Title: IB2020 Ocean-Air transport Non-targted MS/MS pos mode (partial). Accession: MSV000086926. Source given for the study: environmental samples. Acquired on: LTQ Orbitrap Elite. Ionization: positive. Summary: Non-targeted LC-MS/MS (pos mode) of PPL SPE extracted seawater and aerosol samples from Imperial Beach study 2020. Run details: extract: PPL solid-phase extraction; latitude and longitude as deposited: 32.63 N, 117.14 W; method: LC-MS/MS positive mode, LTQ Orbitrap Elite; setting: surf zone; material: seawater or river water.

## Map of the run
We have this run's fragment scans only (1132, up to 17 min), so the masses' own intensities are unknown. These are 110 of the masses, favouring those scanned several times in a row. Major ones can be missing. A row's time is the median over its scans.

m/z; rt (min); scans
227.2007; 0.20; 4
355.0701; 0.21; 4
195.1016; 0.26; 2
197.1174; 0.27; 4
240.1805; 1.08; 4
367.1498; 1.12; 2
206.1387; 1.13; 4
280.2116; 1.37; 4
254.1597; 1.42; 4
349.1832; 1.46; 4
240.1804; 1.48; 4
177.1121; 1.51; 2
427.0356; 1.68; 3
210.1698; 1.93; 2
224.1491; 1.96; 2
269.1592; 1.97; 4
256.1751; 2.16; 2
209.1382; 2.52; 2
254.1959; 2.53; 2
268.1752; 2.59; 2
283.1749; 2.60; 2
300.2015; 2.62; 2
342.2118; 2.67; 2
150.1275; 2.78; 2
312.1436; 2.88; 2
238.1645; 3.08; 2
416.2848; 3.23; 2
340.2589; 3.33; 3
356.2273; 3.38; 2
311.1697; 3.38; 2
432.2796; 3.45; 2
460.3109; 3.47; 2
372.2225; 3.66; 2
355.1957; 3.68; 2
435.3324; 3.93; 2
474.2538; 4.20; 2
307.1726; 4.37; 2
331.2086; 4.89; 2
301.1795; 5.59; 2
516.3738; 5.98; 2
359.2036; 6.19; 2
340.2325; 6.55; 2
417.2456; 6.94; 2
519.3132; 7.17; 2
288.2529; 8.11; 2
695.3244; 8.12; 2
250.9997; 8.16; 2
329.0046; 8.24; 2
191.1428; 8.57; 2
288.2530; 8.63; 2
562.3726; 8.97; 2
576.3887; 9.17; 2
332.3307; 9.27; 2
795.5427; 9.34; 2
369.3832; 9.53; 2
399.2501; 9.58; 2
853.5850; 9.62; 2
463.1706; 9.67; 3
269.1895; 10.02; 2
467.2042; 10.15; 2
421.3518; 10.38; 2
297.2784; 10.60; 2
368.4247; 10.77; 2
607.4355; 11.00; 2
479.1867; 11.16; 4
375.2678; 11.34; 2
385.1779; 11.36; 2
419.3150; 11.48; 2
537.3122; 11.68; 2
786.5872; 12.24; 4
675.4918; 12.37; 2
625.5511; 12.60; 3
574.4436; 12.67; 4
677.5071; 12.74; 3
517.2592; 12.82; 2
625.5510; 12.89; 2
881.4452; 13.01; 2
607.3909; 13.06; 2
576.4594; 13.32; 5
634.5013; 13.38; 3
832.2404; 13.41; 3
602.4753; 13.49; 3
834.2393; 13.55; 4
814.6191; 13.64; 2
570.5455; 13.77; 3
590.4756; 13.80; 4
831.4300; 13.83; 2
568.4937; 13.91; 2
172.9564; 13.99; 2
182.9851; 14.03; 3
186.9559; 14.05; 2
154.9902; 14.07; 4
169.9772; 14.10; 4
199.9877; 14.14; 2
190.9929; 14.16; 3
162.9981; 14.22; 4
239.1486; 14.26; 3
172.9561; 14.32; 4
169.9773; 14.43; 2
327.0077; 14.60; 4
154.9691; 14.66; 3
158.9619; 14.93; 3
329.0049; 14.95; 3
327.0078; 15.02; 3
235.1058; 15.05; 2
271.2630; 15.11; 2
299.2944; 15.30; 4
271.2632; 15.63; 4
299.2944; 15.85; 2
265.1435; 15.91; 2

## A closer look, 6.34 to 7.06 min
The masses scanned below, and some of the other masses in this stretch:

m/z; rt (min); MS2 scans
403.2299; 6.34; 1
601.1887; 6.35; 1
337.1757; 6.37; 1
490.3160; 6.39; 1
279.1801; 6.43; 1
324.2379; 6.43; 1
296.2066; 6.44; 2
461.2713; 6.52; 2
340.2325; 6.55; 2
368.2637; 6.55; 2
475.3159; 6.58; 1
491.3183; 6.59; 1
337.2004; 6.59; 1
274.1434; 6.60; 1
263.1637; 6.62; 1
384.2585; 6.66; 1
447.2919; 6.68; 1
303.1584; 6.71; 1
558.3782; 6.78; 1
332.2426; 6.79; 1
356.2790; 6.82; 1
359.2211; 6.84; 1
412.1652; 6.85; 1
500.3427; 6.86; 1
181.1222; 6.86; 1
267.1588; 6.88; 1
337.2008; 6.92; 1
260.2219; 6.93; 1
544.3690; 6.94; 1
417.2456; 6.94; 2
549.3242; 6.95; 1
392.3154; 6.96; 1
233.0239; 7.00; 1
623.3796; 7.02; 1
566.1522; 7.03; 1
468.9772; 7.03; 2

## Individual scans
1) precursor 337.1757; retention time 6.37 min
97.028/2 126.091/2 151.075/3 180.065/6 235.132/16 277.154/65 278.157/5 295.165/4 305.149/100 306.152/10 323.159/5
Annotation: Ion formula probably C17H25N2O5+. Confidence 0.77.
Fragment ions:
  180.065 C9H10NO3+
  235.132 C14H19O3+
  277.154 C15H21N2O3+ loss of C2H4O2
  295.165 C15H23N2O4+ loss of C2H2O
  305.149 C16H21N2O4+ loss of CH4O
  323.159 C16H23N2O5+ loss of CH2

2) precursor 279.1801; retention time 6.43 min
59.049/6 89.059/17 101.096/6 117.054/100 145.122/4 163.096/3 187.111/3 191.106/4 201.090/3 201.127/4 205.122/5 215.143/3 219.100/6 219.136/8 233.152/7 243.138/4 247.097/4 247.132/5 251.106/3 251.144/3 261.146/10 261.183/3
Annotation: [M+H]+ of C13H26O6; best candidate, uncertain: methyl 2-[2-[2-(2-butoxyethoxy)ethoxy]ethoxy]acetate, CCCCOCCOCCOCCOCC(=O)OC. Confidence 0.51.
Ranked candidates for C13H26O6 [M+H]+:
  methyl 2-[2-[2-(2-butoxyethoxy)ethoxy]ethoxy]acetate, CCCCOCCOCCOCCOCC(=O)OC, p=51%
  CCCCOCCOCCOCCOC(=O)COC (in silico), p=3%
  other, p=46%
Fragment ions:
  59.049 C3H7O+
  89.059 C4H9O2+
  101.096 C6H13O+
  117.054 C5H9O3+
  145.122 C8H17O2+

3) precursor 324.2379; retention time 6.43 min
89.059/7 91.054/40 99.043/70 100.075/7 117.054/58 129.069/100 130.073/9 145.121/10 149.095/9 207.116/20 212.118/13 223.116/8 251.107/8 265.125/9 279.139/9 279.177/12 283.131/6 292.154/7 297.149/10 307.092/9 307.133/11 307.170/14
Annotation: C15H34NO6+; most likely C15H30O6 as [M+NH4]+. No structure assigned. Confidence 0.96.
Fragment ions:
  89.059 C4H9O2+
  91.054 C7H7+
  99.043 C5H7O2+
  117.054 C5H9O3+
  129.069 C10H9+
  145.121 C8H17O2+
  149.095 C10H13O+
  223.116 C9H19O6+

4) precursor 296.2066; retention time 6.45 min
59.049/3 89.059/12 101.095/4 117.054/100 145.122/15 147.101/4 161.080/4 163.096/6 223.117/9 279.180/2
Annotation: Appears at about the same time as scan 2, and together they fit one molecule, C13H26O6, as [M+H]+ there and [M+NH4]+ here. [M+NH4]+ of C13H26O6; best candidate, uncertain: methyl 2-[2-[2-(2-butoxyethoxy)ethoxy]ethoxy]acetate, CCCCOCCOCCOCCOCC(=O)OC. Confidence 0.66.
Ranked candidates for C13H26O6 [M+NH4]+:
  methyl 2-[2-[2-(2-butoxyethoxy)ethoxy]ethoxy]acetate, CCCCOCCOCCOCCOCC(=O)OC, p=66%
  other, p=34%
Fragment ions:
  89.059 C4H9O2+
  117.054 C5H9O3+
  145.122 C8H17O2+
  161.080 C7H13O4+
  163.096 C7H15O4+
  223.117 C9H19O6+ loss of C4H11N

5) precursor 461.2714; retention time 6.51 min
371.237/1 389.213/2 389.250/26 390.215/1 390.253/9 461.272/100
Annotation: C21H42NaO9+; most likely C21H42O9 as [M+Na]+. No structure assigned. Confidence 0.98.
Ranked candidates for C21H42O9 [M+Na]+:
  CCCCCCOCCOCCOCCOCCOCCOCCOCCC(=O)O, p=47%
  CC(O)COC(C)COC(C)COC(C)COC(C)COC(C)COCCC(=O)O, p=6%
  CC(O)COC(C)COC(C)COC(C)COC(C)COC(C)COC(C)C(=O)O (in silico), p=3%
  other, p=44%
Fragment ions:
  389.213 C17H34NaO8+ loss of C4H8O
  389.250 C18H38NaO7+ loss of C3H4O2
  461.272 C21H42NaO9+ precursor

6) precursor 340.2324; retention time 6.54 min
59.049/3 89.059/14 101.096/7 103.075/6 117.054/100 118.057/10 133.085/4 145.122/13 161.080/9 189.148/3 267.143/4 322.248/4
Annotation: Likely CCCCOCCOCCOCCOCCOCC(=O)OC (C15H30O7, [M+NH4]+). Confidence 0.73.
Ranked candidates for C15H30O7 [M+NH4]+:
  CCCCOCCOCCOCCOCCOCC(=O)OC, p=73%
  other, p=27%
Fragment ions:
  89.059 C4H9O2+
  101.096 C6H13O+ (*CCOCCCC)
  103.075 C5H11O2+
  117.054 C5H9O3+ (*CCOCC(=O)OC)
  133.085 C6H13O3+
  145.122 C8H17O2+ (*CCOCCOCCCC)
  161.080 C7H13O4+ (*CCOCCOCC(=O)OC)

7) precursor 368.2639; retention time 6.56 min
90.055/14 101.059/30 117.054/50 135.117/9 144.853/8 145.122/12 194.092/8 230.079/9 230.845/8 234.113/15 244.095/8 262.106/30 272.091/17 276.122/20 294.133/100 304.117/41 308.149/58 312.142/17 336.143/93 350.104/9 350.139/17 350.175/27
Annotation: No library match. Formula: undetermined. Low-mass fragments fit 145.122 C8H17O2+, 117.054 C5H9O3+, 101.059 C5H9O2+, 90.055 C3H8NO2+.

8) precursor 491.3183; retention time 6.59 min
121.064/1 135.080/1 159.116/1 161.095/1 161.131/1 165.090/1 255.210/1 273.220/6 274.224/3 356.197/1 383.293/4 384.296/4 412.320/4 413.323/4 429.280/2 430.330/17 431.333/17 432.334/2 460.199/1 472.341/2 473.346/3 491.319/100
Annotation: Ion formula C23H48NaO9+; adduct and structure open. This ion alone may not settle the call.

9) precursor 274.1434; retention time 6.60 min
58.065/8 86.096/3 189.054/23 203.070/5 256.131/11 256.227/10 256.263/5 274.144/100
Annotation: C16H20NO3+; most likely C16H19NO3 as [M+H]+. No structure assigned. Confidence 0.97.
Fragment ions:
  58.065 C3H8N+
  86.096 C5H12N+
  189.054 C11H9O3+ loss of C5H11N
  203.070 C12H11O3+ loss of C4H9N
  256.131 C16H18NO2+ loss of H2O
  274.144 C16H20NO3+ precursor

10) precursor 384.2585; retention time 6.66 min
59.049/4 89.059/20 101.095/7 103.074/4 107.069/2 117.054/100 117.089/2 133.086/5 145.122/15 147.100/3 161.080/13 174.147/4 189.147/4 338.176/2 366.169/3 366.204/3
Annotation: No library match. Candidate ion formulas, none certain: C17H38NO8+ 0.70. If C17H38NO8+: fragment formulas: 189.147 C10H21O3+, 174.147 C9H20NO2+, 161.080 C7H13O4+, 145.122 C8H17O2+, 133.086 C6H13O3+, 117.054 C5H9O3+, 103.074 C5H11O2+, 101.095 C6H13O+, 89.059 C4H9O2+.

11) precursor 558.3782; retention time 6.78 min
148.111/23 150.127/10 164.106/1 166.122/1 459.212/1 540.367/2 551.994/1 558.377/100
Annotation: Precursor ion composition C33H52NO6+; no structure assigned.
Fragment ions:
  148.111 C10H14N+
  150.127 C10H16N+
  166.122 C10H16NO+
  540.367 C33H50NO5+ loss of H2O
  558.377 C33H52NO6+ precursor

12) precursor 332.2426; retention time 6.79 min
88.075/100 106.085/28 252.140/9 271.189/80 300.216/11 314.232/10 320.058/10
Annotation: C17H34NO5+; most likely C17H33NO5 as [M+H]+. No structure assigned. Confidence 0.99.
Ranked candidates for C17H33NO5 [M+H]+:
  O=C(O)CCCCCCCCCCCC(=O)OCCNCCO (in silico), p=21%
  other, p=79%
Fragment ions:
  88.075 C4H10NO+
  106.085 C4H12NO2+
  271.189 C15H27O4+ loss of C2H7NO
  300.216 C16H30NO4+ loss of CH4O
  314.232 C17H32NO4+ loss of H2O

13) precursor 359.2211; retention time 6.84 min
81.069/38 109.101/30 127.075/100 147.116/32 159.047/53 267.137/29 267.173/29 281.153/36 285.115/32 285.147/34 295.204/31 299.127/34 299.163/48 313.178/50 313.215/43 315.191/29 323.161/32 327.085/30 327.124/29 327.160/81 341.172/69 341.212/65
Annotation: C22H31O4+; most likely C22H30O4 as [M+H]+. No structure assigned. Confidence 0.79.
Fragment ions:
  81.069 C6H9+
  109.101 C8H13+
  127.075 C7H11O2+
  147.116 C11H15+
  267.173 C19H23O+ loss of C3H8O3
  281.153 C19H21O2+
  285.147 C18H21O3+ loss of C4H10O
  295.204 C21H27O+ loss of CH2O2 + H2O
  299.163 C19H23O3+ loss of C3H8O
  313.178 C20H25O3+ loss of C2H6O
  313.215 C21H29O2+ loss of CH2O2

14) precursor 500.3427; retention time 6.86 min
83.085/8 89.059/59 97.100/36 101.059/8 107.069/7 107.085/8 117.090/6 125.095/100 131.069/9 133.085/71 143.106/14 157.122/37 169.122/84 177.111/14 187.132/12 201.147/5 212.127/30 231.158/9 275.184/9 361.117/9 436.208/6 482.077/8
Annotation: Ion formula C23H50NO10+; adduct and structure open. Confidence 1.00.
Fragment ions:
  83.085 C6H11+
  89.059 C4H9O2+
  97.100 C7H13+
  101.059 C5H9O2+
  107.069 C4H11O3+
  107.085 C8H11+
  117.090 C6H13O2+
  125.095 C8H13O+
  131.069 C6H11O3+
  133.085 C6H13O3+
  143.106 C8H15O2+
  157.122 C9H17O2+
  169.122 C10H17O2+
  177.111 C8H17O4+
  187.132 C10H19O3+
  201.147 C11H21O3+
  212.127 C11H18NO3+
  231.158 C12H23O4+
  275.184 C14H27O5+

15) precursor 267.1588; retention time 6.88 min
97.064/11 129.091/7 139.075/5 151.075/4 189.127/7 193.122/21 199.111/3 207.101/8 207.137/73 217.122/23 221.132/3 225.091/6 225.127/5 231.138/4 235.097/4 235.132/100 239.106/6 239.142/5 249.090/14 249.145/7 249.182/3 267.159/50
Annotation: Ion formula C15H23O4+; adduct and structure open. Confidence 1.00.
Fragment ions:
  97.064 C6H9O+
  129.091 C7H13O2+
  139.075 C8H11O2+
  151.075 C9H11O2+
  189.127 C13H17O+ loss of C2H6O3
  193.122 C12H17O2+ loss of C3H6O2
  207.101 C12H15O3+ loss of C3H8O
  207.137 C13H19O2+ loss of C2H4O2
  217.122 C14H17O2+
  235.132 C14H19O3+ loss of CH4O
  267.159 C15H23O4+ precursor

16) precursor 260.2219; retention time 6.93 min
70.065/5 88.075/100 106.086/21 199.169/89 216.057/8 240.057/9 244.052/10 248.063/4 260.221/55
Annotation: C14H30NO3+; most likely C14H29NO3 as [M+H]+. No structure assigned. Confidence 1.00.
Fragment ions:
  70.065 C4H8N+
  88.075 C4H10NO+
  106.086 C4H12NO2+
  199.169 C12H23O2+ loss of C2H7NO
  260.221 C14H30NO3+ precursor

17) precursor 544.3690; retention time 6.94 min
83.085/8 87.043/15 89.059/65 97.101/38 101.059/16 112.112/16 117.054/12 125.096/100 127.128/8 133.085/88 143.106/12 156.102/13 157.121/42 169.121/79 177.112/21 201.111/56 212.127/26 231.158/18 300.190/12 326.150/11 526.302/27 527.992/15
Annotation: Ion formula C25H54NO11+; adduct and structure open. Confidence 1.00.
Fragment ions:
  83.085 C6H11+
  87.043 C4H7O2+
  89.059 C4H9O2+
  97.101 C7H13+
  101.059 C5H9O2+
  117.054 C5H9O3+
  125.096 C8H13O+
  133.085 C6H13O3+
  143.106 C8H15O2+
  157.121 C9H17O2+
  169.121 C10H17O2+
  177.112 C8H17O4+
  201.111 C10H17O4+
  212.127 C11H18NO3+
  231.158 C12H23O4+

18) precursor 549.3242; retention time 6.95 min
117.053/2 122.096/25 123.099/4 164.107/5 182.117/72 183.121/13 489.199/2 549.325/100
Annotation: Ion formula C25H50NaO11+; adduct and structure open. This ion alone may not settle the call. Much of the strong signal is not assigned to this ion.

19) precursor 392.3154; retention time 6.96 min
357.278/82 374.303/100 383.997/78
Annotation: Ion formula C24H42NO3+; adduct and structure open. Confidence 1.00.
Fragment ions:
  357.278 C24H37O2+ loss of H2O + NH3
  374.303 C24H40NO2+ loss of H2O

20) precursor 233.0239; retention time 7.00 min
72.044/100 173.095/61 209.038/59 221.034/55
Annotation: C9H10Cl2N2O, seen as [M+H]+; assigned to Diuron, CN(C)C(=O)Nc1ccc(Cl)c(Cl)c1.

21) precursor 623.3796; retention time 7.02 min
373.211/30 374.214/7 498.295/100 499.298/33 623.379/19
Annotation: Ion formula probably C35H51N4O6+. Confidence 0.57.
Fragment ions:
  373.211 C21H29N2O4+
  498.295 C28H40N3O5+
  623.379 C35H51N4O6+ precursor

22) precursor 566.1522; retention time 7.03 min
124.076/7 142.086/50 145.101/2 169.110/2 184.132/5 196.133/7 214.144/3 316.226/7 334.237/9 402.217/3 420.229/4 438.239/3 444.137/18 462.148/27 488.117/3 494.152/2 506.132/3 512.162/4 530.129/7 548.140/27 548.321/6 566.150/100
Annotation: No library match. Formula: undetermined. Losses from the precursor: H2O to 548.140, 2 H2O to 530.129. Low-mass fragments fit 142.086 C7H12NO2+, 124.076 C7H10NO+.

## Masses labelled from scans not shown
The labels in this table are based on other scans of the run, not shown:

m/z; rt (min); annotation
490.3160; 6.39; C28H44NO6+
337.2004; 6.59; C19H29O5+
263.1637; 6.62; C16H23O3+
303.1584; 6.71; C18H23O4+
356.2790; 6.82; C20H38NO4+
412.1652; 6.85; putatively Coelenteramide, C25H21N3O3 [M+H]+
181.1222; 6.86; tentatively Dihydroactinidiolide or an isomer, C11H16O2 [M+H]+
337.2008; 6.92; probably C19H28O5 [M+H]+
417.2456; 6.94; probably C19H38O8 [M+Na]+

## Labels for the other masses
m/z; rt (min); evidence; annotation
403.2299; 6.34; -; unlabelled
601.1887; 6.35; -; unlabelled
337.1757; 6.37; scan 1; tentatively C17H25N2O5+
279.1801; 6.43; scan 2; tentatively methyl 2-[2-[2-(2-butoxyethoxy)ethoxy]ethoxy]acetate, C13H26O6 [M+H]+, usually a lab contaminant
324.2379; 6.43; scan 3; probably C15H30O6 [M+NH4]+
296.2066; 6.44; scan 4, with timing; probably [M+NH4]+ of the molecule that gives 279.1801 (C13H26O6), usually a lab contaminant
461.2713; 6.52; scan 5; probably C21H42O9 [M+Na]+
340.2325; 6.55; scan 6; likely CCCCOCCOCCOCCOCCOCC(=O)OC, C15H30O7 [M+NH4]+, usually a lab contaminant
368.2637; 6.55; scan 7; unlabelled
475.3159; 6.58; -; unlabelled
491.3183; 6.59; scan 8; probably C23H48NaO9+
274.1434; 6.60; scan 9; probably C16H19NO3 [M+H]+
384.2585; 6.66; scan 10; unlabelled
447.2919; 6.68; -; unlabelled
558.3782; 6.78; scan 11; C33H52NO6+
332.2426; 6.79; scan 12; probably C17H33NO5 [M+H]+
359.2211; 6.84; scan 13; probably C22H30O4 [M+H]+
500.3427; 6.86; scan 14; C23H50NO10+
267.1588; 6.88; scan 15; C15H23O4+
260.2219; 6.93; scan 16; probably C14H29NO3 [M+H]+
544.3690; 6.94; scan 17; C25H54NO11+
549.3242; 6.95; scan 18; probably C25H50NaO11+ (the spectrum may be mixed)
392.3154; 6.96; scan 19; C24H42NO3+
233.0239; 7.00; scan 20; likely Diuron, C9H10Cl2N2O [M+H]+
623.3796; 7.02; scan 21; tentatively C35H51N4O6+
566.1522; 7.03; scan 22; unlabelled
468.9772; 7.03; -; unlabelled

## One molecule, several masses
- At 6.43 min, 2 masses probably come from one molecule, tentatively methyl 2-[2-[2-(2-butoxyethoxy)ethoxy]ethoxy]acetate (C13H26O6), usually a lab contaminant: 279.1801 [M+H]+ and 296.2066 [M+NH4]+.